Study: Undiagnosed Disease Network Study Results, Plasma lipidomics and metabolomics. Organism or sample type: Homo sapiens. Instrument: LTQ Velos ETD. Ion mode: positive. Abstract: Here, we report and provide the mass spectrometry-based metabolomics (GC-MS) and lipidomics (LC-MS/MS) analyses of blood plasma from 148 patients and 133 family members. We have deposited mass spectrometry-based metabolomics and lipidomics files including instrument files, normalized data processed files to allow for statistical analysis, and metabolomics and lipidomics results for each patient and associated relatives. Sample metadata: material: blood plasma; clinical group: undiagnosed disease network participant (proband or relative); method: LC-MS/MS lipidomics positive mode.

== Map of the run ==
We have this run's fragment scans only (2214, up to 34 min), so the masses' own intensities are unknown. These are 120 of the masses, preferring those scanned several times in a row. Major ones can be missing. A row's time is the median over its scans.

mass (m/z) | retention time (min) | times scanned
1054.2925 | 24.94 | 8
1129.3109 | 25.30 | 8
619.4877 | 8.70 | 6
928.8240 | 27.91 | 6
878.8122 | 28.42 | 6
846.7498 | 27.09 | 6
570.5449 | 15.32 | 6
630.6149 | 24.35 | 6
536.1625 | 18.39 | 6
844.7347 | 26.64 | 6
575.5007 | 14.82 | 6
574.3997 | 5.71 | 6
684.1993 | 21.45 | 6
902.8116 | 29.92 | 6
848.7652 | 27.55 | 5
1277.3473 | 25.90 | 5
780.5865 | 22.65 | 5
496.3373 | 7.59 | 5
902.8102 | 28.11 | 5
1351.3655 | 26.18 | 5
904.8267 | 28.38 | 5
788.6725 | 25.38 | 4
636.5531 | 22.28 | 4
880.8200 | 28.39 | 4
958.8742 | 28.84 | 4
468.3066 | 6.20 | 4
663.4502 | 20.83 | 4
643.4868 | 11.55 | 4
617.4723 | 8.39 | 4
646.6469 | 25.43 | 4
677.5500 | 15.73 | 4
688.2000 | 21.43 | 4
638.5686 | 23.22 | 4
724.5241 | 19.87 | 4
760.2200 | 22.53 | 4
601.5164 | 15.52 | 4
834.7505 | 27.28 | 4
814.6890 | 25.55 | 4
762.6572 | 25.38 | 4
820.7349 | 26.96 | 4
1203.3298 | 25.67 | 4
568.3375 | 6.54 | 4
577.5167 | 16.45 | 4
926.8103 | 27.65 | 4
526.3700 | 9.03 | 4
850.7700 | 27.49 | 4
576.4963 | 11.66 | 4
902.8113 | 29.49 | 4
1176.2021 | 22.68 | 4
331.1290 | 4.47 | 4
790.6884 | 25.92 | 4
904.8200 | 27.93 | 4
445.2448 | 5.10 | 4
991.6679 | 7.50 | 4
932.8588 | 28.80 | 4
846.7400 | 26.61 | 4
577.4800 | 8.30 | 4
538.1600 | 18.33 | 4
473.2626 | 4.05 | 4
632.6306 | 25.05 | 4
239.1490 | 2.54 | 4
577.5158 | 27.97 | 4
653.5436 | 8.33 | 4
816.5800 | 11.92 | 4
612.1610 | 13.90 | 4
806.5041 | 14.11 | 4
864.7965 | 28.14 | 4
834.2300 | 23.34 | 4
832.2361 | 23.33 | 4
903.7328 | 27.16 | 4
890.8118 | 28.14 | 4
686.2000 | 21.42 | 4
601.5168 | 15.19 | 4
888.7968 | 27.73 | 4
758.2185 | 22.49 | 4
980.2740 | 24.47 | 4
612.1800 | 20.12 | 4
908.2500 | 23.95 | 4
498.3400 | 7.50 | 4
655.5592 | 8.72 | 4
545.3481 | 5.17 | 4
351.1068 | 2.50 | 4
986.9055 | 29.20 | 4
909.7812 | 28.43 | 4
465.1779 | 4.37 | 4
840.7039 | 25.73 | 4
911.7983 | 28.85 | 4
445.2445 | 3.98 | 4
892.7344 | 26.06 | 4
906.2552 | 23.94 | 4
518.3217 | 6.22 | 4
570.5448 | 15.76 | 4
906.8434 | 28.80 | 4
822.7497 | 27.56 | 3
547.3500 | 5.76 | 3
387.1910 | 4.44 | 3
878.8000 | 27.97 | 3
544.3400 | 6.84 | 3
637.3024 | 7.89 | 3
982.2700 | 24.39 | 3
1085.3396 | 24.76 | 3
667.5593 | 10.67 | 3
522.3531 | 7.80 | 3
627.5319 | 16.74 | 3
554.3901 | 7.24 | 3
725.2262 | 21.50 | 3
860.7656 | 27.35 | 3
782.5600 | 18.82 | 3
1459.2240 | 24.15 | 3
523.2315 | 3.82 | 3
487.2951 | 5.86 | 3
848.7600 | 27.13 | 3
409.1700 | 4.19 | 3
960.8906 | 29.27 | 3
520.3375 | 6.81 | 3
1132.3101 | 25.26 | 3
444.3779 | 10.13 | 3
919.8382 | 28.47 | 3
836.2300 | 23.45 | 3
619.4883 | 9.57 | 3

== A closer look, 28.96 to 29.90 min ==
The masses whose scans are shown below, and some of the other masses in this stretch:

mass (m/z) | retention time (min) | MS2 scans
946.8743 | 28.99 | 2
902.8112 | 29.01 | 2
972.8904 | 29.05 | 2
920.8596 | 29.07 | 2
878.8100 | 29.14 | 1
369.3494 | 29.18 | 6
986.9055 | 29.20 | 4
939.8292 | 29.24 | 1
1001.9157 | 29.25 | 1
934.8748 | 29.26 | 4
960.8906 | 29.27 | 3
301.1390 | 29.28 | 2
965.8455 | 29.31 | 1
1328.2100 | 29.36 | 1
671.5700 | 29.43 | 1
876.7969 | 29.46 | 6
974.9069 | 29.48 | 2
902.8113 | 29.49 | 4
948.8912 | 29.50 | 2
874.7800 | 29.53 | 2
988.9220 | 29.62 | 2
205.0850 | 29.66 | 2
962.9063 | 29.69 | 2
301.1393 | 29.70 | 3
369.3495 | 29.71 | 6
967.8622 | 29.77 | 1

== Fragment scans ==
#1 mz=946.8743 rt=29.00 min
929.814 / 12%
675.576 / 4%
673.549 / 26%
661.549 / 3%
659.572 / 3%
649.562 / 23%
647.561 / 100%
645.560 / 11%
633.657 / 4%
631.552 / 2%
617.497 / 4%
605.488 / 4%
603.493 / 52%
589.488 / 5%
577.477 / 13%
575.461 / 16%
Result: Ion formula probably C60H116NO6+.

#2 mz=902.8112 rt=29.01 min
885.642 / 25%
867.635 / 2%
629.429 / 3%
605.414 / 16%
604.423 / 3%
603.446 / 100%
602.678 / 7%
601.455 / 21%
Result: Composition C57H108NO6+; not identified further. This scan alone may not settle the call. Much of the strong signal is not assigned to this ion.

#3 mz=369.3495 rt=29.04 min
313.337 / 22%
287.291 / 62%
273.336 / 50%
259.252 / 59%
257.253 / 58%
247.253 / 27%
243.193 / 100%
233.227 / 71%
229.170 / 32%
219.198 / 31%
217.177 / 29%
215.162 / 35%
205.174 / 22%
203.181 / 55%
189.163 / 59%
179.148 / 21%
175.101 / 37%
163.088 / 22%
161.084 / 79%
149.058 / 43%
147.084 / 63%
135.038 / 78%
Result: Composition C27H45+; not identified further. This scan alone may not settle the call. Much of the strong signal is not assigned to this ion.

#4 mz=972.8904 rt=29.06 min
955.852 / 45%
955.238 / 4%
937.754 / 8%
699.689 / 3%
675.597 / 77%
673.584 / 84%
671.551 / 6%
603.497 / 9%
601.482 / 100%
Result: Composition C62H118NO6+; not identified further. Much of the strong signal is not assigned to this ion.

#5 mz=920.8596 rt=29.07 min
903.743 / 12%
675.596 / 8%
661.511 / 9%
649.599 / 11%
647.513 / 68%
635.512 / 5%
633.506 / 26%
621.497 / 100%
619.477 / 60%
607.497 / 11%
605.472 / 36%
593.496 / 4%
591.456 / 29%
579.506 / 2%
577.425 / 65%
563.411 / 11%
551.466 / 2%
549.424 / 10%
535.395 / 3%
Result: Ion formula probably C58H114NO6+. Much of the strong signal is not assigned to this ion.

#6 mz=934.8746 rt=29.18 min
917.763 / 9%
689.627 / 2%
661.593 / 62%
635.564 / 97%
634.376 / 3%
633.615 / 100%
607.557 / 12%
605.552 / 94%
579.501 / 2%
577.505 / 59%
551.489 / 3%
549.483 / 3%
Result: Composition C59H116NO6+; not identified further.

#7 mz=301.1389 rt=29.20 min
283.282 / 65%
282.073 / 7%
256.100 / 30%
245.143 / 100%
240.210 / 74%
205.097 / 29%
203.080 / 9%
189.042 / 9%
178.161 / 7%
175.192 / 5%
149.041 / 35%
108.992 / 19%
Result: Ion formula probably C16H22NaO4+. This scan alone may not settle the call.

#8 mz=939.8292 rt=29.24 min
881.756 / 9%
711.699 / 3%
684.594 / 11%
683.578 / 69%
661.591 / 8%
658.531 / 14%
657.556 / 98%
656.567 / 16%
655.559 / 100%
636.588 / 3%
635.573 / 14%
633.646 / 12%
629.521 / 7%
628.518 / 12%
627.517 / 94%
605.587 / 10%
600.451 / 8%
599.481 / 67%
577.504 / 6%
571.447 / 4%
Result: Composition C59H112NaO6+; not identified further. Another ion of the same compound would help confirm this.

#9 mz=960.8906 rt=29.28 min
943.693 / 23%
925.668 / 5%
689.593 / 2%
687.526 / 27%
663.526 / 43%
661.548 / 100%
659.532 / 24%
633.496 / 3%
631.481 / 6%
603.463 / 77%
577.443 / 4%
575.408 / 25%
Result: Ion formula probably C61H118NO6+. Much of the strong signal is not assigned to this ion.

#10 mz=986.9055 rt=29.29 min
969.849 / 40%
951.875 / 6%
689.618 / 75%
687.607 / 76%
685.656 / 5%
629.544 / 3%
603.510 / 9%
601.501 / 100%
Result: Ion formula probably C63H120NO6+. Much of the strong signal is not assigned to this ion.

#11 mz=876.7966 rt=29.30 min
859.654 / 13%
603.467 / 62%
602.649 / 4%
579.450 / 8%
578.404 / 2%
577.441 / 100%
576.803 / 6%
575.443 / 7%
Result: Composition C55H106NO6+; not identified further. This scan alone may not settle the call. Much of the strong signal is not assigned to this ion.

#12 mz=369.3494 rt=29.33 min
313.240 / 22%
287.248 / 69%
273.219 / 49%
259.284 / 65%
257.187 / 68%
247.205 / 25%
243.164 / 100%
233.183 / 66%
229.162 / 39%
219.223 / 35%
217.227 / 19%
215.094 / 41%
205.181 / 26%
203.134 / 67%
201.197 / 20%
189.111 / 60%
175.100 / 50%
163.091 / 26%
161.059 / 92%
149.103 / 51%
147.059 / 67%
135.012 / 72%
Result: Composition C27H45+; not identified further. This scan alone may not settle the call. Much of the strong signal is not assigned to this ion.

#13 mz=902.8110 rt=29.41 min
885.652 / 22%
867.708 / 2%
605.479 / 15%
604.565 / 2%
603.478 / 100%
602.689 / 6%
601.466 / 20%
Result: Ion formula probably C57H108NO6+. This scan alone may not settle the call. Much of the strong signal is not assigned to this ion.

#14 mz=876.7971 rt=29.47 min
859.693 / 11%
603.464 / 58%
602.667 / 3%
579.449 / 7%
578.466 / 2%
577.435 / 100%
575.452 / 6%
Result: Composition C55H106NO6+; not identified further. This scan alone may not settle the call. Much of the strong signal is not assigned to this ion.

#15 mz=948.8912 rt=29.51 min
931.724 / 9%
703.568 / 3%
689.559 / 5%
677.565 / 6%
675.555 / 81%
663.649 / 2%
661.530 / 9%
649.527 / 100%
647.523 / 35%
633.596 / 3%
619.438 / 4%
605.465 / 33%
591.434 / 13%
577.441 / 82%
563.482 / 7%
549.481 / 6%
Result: Ion formula probably C60H118NO6+. Much of the strong signal is not assigned to this ion.

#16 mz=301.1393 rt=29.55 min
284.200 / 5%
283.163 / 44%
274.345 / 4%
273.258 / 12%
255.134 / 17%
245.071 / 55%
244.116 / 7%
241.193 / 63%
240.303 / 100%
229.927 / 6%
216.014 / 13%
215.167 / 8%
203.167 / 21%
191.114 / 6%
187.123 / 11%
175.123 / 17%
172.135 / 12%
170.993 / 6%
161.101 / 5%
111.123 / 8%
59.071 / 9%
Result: Ion formula probably C16H22NaO4+. This scan alone may not settle the call.

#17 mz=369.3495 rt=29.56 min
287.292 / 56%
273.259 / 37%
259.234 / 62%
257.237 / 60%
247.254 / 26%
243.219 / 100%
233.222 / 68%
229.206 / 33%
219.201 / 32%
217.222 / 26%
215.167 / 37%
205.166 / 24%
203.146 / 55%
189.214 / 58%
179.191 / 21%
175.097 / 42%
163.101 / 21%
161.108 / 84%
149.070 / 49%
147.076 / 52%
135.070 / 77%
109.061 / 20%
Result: Ion formula probably C27H45+. This scan alone may not settle the call. Much of the strong signal is not assigned to this ion.

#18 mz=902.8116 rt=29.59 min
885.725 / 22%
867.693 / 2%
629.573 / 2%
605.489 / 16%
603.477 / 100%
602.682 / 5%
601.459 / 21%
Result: Ion formula probably C57H108NO6+. Much of the strong signal is not assigned to this ion.

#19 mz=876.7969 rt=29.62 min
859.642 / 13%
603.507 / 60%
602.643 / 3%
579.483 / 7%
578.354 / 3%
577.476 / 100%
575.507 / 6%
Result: Composition C55H106NO6+; not identified further. This scan alone may not settle the call.

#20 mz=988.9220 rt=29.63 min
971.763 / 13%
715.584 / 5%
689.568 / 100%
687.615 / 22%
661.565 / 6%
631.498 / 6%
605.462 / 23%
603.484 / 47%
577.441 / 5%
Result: Composition C63H122NO6+; not identified further. This scan alone may not settle the call. Much of the strong signal is not assigned to this ion.

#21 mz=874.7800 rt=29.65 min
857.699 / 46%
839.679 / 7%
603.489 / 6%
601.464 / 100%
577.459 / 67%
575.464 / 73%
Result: Composition C55H104NO6+; not identified further. This scan alone may not settle the call. Much of the strong signal is not assigned to this ion.

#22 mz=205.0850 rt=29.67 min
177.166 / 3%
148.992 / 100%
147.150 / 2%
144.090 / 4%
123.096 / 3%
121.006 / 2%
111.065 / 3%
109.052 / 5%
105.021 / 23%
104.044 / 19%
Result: Composition C12H13O3+; not identified further. This scan alone may not settle the call. Much of the strong signal is not assigned to this ion.

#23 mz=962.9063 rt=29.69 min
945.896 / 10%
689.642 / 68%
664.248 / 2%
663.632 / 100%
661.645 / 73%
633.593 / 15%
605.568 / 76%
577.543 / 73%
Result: Composition C61H120NO6+; not identified further.
Fragment ions:
689.642 = C45H85O4+
661.645 = C44H85O3+

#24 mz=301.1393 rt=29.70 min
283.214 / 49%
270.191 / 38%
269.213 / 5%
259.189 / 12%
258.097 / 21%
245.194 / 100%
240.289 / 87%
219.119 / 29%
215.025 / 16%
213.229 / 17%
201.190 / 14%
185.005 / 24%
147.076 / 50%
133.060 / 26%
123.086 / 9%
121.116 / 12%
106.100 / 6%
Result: Ion formula probably C16H22NaO4+. This scan alone may not settle the call.

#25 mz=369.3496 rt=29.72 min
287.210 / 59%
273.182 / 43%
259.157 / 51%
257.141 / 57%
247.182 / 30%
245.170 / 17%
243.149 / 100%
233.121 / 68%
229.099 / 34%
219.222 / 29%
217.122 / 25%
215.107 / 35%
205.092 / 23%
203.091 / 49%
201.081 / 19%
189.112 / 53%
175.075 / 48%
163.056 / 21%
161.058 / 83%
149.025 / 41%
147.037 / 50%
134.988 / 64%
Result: Composition C27H45+; not identified further. This scan alone may not settle the call. Much of the strong signal is not assigned to this ion.

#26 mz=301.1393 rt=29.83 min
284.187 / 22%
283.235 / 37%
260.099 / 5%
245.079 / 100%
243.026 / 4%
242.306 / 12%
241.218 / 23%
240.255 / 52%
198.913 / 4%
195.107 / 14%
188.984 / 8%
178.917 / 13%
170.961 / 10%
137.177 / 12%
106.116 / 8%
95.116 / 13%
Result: Ion formula probably C16H22NaO4+.

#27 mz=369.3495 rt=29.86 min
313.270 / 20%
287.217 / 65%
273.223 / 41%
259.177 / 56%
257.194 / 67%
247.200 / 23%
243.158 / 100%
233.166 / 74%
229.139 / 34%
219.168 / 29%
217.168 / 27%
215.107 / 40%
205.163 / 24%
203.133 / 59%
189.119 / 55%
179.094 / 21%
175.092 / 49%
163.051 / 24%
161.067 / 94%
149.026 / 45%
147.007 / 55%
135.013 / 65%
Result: Composition C27H45+; not identified further. This scan alone may not settle the call. Much of the strong signal is not assigned to this ion.

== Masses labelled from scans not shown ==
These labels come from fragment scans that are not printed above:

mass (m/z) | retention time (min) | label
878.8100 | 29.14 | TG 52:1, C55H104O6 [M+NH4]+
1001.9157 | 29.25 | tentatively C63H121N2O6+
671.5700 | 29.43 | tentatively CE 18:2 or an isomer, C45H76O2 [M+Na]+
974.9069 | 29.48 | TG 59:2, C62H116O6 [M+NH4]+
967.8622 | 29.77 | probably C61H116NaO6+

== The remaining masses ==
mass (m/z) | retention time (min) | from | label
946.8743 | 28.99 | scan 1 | tentatively C60H116NO6+
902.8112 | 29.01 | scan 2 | probably C57H108NO6+ (the spectrum may be mixed)
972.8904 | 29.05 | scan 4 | probably C62H118NO6+ (the spectrum may be mixed)
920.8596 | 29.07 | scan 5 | tentatively C58H114NO6+ (the spectrum may be mixed)
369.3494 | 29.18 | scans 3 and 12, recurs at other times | probably C27H45+ (the spectrum may be mixed) (perhaps background, or a peak's tail)
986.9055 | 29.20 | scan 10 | tentatively C63H120NO6+ (the spectrum may be mixed)
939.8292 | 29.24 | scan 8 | probably C59H112NaO6+
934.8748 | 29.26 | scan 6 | probably C59H116NO6+
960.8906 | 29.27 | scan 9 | tentatively C61H118NO6+ (the spectrum may be mixed)
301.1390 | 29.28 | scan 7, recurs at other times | tentatively C16H22NaO4+ (perhaps background, or a peak's tail)
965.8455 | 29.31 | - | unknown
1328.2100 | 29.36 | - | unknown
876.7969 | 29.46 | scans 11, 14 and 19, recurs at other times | probably C55H106NO6+ (the spectrum may be mixed) (perhaps background, or a peak's tail)
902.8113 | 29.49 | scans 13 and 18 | tentatively C57H108NO6+ (the spectrum may be mixed)
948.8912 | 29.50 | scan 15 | tentatively C60H118NO6+ (the spectrum may be mixed)
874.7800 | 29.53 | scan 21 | probably C55H104NO6+ (the spectrum may be mixed)
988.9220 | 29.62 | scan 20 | probably C63H122NO6+ (the spectrum may be mixed)
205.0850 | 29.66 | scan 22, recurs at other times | probably C12H13O3+ (the spectrum may be mixed) (perhaps background, or a peak's tail)
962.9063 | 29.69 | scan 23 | C61H120NO6+
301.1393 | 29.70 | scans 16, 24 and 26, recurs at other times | tentatively C16H22NaO4+ (perhaps background, or a peak's tail)
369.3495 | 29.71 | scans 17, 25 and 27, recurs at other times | tentatively C27H45+ (the spectrum may be mixed) (perhaps background, or a peak's tail)